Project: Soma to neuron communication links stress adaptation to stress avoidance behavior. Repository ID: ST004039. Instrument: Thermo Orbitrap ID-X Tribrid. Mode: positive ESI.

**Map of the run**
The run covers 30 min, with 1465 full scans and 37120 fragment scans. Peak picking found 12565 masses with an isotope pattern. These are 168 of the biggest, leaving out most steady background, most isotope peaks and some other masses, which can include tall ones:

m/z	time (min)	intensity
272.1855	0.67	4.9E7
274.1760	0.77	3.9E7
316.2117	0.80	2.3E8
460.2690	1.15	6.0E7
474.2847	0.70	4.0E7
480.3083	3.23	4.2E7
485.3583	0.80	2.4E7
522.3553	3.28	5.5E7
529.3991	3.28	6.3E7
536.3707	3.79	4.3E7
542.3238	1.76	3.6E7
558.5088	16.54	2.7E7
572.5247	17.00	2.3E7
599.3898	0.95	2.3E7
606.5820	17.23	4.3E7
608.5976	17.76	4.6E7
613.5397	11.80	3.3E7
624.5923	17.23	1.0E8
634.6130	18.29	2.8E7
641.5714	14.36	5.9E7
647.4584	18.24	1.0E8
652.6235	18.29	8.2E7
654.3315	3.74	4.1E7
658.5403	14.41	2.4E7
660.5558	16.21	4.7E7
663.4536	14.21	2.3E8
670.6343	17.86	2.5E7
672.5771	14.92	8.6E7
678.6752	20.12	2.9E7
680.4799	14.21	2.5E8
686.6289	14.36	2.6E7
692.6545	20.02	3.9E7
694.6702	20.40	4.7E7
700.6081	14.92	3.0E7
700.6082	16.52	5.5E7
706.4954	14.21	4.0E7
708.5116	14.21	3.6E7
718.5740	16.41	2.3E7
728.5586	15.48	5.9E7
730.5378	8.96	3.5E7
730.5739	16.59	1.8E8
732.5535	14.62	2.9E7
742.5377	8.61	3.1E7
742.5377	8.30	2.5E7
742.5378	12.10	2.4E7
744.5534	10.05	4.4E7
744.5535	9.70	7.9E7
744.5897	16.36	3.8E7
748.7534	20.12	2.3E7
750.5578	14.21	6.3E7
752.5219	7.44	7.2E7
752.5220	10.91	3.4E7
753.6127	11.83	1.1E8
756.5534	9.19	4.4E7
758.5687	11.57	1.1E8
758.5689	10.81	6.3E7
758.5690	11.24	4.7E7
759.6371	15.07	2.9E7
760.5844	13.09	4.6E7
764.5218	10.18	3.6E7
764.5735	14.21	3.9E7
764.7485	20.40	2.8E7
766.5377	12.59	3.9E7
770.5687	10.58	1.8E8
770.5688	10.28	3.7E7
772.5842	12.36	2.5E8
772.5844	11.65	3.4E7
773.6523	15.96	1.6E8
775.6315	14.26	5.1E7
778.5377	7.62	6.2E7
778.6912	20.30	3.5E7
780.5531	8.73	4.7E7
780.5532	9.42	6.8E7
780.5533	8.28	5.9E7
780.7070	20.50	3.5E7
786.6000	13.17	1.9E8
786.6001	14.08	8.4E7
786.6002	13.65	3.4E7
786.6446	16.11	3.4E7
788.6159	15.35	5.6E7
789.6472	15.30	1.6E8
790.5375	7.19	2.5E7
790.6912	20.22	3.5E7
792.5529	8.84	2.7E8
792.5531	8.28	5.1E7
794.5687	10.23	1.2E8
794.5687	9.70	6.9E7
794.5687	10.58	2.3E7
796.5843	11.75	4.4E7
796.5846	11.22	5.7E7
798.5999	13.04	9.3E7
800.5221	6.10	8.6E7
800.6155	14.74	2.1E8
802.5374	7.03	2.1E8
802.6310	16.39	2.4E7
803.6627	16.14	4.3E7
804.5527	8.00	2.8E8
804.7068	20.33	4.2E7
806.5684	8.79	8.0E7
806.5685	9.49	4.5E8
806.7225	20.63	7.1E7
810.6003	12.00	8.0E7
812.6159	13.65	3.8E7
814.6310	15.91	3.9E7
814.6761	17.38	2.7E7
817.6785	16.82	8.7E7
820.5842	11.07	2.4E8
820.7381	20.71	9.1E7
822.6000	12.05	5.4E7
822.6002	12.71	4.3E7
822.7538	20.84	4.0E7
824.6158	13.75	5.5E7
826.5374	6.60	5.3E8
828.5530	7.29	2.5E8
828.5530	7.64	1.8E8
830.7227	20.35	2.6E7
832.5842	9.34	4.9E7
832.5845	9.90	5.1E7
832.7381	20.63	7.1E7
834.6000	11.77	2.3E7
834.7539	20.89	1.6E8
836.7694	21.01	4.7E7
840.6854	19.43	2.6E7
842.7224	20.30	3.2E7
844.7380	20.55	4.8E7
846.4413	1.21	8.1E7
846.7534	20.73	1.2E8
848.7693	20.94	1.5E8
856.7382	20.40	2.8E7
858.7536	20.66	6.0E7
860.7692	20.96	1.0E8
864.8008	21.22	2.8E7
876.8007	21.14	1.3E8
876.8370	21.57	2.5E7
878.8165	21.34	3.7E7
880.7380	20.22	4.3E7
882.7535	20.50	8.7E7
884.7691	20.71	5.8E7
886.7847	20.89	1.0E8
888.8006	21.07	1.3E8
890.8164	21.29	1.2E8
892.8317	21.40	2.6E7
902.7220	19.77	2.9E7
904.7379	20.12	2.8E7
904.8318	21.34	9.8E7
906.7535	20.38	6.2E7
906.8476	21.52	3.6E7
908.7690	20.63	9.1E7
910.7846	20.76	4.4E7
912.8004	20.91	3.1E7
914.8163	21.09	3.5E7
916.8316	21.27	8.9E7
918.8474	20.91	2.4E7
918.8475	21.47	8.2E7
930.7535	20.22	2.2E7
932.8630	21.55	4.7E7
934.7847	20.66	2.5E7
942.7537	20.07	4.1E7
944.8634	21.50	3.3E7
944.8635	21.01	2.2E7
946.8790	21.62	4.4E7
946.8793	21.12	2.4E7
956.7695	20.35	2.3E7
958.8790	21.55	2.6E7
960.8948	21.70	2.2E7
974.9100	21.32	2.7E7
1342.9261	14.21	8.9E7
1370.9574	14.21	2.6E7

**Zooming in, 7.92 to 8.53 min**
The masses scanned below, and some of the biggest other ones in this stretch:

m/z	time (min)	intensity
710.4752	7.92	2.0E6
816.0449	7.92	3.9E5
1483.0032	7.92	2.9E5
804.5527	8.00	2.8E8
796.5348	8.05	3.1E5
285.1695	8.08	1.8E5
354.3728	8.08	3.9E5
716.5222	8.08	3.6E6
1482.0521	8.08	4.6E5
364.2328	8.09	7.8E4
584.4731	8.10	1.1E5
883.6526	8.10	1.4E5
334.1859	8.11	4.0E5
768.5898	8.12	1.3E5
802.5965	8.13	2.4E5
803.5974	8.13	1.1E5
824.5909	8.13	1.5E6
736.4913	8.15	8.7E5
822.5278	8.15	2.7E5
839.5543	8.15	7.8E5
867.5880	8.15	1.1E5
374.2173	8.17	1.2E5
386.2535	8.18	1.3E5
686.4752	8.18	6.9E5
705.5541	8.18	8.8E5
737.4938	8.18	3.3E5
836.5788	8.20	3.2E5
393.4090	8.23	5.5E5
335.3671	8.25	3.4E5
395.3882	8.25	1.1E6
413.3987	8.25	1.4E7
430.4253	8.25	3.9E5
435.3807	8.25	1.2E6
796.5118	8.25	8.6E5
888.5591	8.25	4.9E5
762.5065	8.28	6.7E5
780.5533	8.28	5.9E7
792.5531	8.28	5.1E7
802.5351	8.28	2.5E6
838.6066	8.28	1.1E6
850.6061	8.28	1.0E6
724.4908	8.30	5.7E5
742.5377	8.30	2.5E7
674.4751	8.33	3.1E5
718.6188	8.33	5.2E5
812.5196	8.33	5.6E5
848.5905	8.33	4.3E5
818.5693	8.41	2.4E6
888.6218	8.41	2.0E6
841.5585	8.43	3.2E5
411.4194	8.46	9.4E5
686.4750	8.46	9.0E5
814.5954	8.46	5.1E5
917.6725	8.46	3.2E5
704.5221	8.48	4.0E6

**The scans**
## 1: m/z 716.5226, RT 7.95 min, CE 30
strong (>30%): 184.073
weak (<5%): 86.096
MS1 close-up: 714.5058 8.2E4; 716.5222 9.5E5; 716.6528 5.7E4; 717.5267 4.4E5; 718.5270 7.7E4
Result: C39H75NO8P+; most likely C39H74NO8P as [M+H]+. No structure assigned. Class: Glycerophospholipids.
Peak formulas, by exact mass: 184.073 = C5H15NO4P+

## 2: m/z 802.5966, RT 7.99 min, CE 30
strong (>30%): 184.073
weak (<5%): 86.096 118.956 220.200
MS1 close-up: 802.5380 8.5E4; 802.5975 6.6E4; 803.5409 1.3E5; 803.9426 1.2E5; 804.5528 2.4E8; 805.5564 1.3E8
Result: A weak lead: PC 36:2;O, C44H84NO9P, [M+H]+. A better scan would help confirm this. The spectrum may be mixed.
Peak formulas, by exact mass: 184.073 = C5H15NO4P+

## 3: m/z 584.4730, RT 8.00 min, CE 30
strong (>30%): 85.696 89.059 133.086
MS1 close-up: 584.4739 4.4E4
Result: C30H66NO9+; most likely C30H62O9 as [M+NH4]+. No structure assigned. A better scan would help confirm this.
Peak formulas, by exact mass: 133.086 = C6H13O3+; 89.059 = C4H9O2+
Structure candidates for C30H62O9 [M+NH4]+, most likely first: CCCCCCCCCCCCCCOCCOCCOCCOCCOCCOCCOCCOCCO 32%; none of these 68%

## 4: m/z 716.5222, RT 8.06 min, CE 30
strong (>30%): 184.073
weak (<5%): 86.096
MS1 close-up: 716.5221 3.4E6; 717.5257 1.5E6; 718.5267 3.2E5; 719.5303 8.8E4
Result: C39H75NO8P+; most likely C39H74NO8P as [M+H]+. No structure assigned. Class: Glycerophospholipids.
Peak formulas, by exact mass: 184.073 = C5H15NO4P+

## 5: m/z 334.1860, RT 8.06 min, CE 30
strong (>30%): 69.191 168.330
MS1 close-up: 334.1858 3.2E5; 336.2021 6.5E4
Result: Ion formula C15H28NO7+; adduct and structure open. A better scan would help confirm this. Some main peaks are unassigned, so the spectrum may be mixed.

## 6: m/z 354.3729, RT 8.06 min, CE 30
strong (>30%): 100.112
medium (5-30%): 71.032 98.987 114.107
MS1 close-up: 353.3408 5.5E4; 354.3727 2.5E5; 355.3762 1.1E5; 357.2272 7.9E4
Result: Best ion formula, uncertain: C23H48NO+.
Peak formulas, by exact mass: 100.112 = C6H14N+

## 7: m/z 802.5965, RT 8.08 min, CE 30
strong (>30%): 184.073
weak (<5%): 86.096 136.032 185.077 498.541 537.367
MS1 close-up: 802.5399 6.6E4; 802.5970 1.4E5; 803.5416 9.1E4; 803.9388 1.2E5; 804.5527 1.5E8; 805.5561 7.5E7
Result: [M+H]+ of PC 36:2;O, C44H84NO9P.
Peak formulas, by exact mass: 184.073 = C5H15NO4P+

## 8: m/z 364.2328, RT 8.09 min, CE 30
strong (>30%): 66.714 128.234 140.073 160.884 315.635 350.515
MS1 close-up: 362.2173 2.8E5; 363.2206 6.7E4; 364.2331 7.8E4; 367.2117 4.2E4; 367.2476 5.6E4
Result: Best ion formula, uncertain: C17H34NO7+. Another ion of the same compound would help confirm this. Some main peaks are unassigned, so the spectrum may be mixed.

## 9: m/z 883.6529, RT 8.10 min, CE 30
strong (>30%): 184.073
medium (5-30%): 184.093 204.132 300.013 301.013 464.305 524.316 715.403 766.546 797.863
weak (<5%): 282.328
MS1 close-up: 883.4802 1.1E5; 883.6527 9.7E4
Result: Best ion formula, uncertain: C49H92N2O9P+. The spectrum may be mixed.
Peak formulas, by exact mass: 184.073 = C5H15NO4P+

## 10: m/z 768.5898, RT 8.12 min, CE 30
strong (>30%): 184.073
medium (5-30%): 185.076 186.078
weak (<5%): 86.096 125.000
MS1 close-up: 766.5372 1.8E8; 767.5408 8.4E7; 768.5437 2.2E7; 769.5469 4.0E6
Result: Best ion formula, uncertain: C44H83NO7P+. The spectrum may be mixed.
Peak formulas, by exact mass: 184.073 = C5H15NO4P+

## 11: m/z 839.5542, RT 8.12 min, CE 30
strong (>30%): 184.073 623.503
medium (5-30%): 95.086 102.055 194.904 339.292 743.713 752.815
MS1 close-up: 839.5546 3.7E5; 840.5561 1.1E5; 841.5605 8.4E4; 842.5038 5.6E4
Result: Best ion formula, uncertain: C45H80N2O10P+. Another ion of the same compound would help confirm this.
Peak formulas, by exact mass: 623.503 = C41H67O4+; 184.073 = C5H15NO4P+; 102.055 = C4H8NO2+; 95.086 = C7H11+

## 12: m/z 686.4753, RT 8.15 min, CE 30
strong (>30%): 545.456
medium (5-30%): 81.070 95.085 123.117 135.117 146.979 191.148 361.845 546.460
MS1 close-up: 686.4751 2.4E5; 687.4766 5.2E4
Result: Ion formula C37H69NO8P+; adduct and structure open. Class: Glycerophospholipids.
Peak formulas, by exact mass: 545.456 = C35H61O4+; 135.117 = C10H15+; 123.117 = C9H15+; 95.085 = C7H11+; 81.070 = C6H9+

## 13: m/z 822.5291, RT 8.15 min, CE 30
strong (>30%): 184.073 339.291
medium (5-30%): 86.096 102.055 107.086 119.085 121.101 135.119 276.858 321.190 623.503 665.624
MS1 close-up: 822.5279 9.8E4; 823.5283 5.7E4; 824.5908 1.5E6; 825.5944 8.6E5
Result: A weak lead: PS 39:6, C45H76NO10P, [M+H]+.
Peak formulas, by exact mass: 623.503 = C41H67O4+; 339.291 = C24H37N+•; 321.190 = C15H29O7+; 184.073 = C5H15NO4P+; 121.101 = C9H13+; 119.085 = C9H11+; 107.086 = C8H11+; 102.055 = C4H8NO2+; 86.096 = C5H12N+

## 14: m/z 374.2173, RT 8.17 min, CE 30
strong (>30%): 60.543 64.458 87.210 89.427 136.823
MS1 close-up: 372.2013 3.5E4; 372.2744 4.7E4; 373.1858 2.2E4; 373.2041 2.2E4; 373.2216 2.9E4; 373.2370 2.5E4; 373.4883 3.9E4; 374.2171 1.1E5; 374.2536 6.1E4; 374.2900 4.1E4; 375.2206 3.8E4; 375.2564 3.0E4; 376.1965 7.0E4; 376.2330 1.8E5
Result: Best ion formula, uncertain: C18H32NO7+. A better scan would help confirm this. Some main peaks are unassigned, so the spectrum may be mixed. The spectrum may be mixed.

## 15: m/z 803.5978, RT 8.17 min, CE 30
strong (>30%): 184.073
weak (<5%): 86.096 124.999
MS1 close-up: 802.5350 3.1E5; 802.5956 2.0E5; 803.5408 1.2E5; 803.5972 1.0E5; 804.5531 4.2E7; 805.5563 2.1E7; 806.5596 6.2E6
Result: Probably PC 36:2;O, C44H84NO9P, as [M+H]+. What was isolated is the M+1 isotope of that ion. The spectrum may be mixed.

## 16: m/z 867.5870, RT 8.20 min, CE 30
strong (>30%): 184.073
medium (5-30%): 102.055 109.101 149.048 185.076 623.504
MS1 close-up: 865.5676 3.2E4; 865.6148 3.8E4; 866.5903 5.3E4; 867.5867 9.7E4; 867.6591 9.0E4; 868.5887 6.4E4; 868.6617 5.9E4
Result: Low-mass fragments fit 109.101 C8H13+, 102.055 C4H8NO2+. No formula scored well. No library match.

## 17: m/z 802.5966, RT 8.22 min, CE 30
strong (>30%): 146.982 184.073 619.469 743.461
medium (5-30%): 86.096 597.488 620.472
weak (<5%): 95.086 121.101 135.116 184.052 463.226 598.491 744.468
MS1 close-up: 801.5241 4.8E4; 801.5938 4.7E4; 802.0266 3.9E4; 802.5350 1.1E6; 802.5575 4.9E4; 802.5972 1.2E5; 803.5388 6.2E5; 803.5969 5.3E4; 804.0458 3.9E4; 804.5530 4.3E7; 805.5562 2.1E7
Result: Probably PC 36:2;O, C44H84NO9P, as [M+H]+. A better scan would help confirm this. The spectrum may be mixed.
Peak formulas, by exact mass: 619.469 = C34H68O7P+; 184.073 = C5H15NO4P+; 86.096 = C5H12N+

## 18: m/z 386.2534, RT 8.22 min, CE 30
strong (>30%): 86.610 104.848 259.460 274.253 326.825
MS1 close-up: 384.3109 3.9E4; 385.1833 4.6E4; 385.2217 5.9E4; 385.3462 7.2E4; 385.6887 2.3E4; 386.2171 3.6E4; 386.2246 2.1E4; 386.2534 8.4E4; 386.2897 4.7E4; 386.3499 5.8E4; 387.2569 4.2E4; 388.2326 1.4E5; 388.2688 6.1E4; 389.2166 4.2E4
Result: Best ion formula, uncertain: C20H36NO6+. Some main peaks are unassigned, so the spectrum may be mixed. The spectrum may be mixed.

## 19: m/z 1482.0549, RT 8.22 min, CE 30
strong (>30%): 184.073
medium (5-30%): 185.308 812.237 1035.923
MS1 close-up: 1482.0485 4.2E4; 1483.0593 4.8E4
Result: Best ion formula, uncertain: C80H152N2NaO16P2+. Another ion of the same compound would help confirm this.

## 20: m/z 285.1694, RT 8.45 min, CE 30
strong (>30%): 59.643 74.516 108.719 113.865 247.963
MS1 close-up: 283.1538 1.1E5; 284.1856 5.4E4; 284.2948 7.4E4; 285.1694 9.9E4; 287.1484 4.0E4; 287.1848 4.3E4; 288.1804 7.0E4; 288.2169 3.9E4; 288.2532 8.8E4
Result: Best ion formula, uncertain: C15H25O5+. Another ion of the same compound would help confirm this. Some main peaks are unassigned, so the spectrum may be mixed.

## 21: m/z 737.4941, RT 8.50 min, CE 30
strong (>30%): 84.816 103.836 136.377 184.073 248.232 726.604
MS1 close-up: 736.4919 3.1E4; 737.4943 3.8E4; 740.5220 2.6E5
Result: Best ion formula, uncertain: C41H71NO8P+. What was isolated is the M+1 isotope of that ion.

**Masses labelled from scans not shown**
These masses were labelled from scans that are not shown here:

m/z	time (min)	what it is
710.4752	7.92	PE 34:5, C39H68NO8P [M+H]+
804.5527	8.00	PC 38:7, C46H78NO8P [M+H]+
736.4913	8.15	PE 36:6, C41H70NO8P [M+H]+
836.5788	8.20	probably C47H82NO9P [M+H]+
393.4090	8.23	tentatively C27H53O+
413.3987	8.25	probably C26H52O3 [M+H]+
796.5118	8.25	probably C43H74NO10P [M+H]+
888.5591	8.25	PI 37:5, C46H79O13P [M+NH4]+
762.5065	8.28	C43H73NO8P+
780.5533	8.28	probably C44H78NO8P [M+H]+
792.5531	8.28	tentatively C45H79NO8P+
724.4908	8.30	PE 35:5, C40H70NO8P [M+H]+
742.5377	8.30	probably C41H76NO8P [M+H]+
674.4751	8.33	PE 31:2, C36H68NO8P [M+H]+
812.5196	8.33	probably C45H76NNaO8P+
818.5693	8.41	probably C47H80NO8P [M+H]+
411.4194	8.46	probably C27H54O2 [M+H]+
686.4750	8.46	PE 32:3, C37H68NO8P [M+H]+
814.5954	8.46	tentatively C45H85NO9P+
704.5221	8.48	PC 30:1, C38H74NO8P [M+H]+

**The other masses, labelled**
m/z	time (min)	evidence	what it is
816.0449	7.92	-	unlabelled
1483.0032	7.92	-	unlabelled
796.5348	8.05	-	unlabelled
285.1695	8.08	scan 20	tentatively C15H25O5+ (the spectrum may be mixed)
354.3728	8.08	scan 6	tentatively C23H48NO+
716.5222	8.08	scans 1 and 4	probably C39H74NO8P [M+H]+
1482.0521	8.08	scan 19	tentatively C80H152N2NaO16P2+
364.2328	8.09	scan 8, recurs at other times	tentatively C17H34NO7+ (the spectrum may be mixed) (perhaps background, or a peak's tail)
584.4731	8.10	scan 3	probably C30H62O9 [M+NH4]+
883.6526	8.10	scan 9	tentatively C49H92N2O9P+ (the spectrum may be mixed)
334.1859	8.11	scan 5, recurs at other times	probably C15H28NO7+ (the spectrum may be mixed) (perhaps background, or a peak's tail)
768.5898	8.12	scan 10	tentatively C44H83NO7P+ (the spectrum may be mixed)
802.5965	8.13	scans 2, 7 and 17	PC 36:2;O, C44H84NO9P [M+H]+
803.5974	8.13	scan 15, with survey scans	probably an isotope peak of 802.5965
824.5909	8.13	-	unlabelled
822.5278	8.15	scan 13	tentatively PS 39:6, C45H76NO10P [M+H]+
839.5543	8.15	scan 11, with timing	probably [M+NH4]+ of the molecule that gives 822.5278 (tentatively PS 39:6)
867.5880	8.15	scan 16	unlabelled
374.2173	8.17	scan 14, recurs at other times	tentatively C18H32NO7+ (the spectrum may be mixed) (perhaps background, or a peak's tail)
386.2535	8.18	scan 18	tentatively C20H36NO6+ (the spectrum may be mixed)
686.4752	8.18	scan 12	C37H69NO8P+
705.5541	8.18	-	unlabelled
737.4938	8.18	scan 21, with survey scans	probably an isotope peak of 736.4913
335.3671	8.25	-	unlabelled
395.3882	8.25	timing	probably [M+H-H2O]+ of the molecule that gives 413.3987 (C26H52O3)
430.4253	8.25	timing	probably [M+NH4]+ of the molecule that gives 413.3987 (C26H52O3)
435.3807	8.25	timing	probably [M+Na]+ of the molecule that gives 413.3987 (C26H52O3)
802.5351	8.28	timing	probably [M+Na]+ of the molecule that gives 780.5533 (C44H78NO8P)
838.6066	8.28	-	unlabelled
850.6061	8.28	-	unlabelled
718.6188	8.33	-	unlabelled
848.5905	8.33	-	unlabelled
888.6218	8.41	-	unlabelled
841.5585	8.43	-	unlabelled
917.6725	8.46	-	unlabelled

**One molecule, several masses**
- At 8.15 min, 2 masses probably come from one molecule, tentatively PS 39:6 (C45H76NO10P): 822.5278 [M+H]+ and 839.5543 [M+NH4]+.
- At 8.25 min, 4 masses probably come from one molecule, C26H52O3: 413.3987 [M+H]+, 435.3807 [M+Na]+, 430.4253 [M+NH4]+ and 395.3882 [M+H-H2O]+.
- At 8.28 min, 2 masses probably come from one molecule, C44H78NO8P: 780.5533 [M+H]+ and 802.5351 [M+Na]+.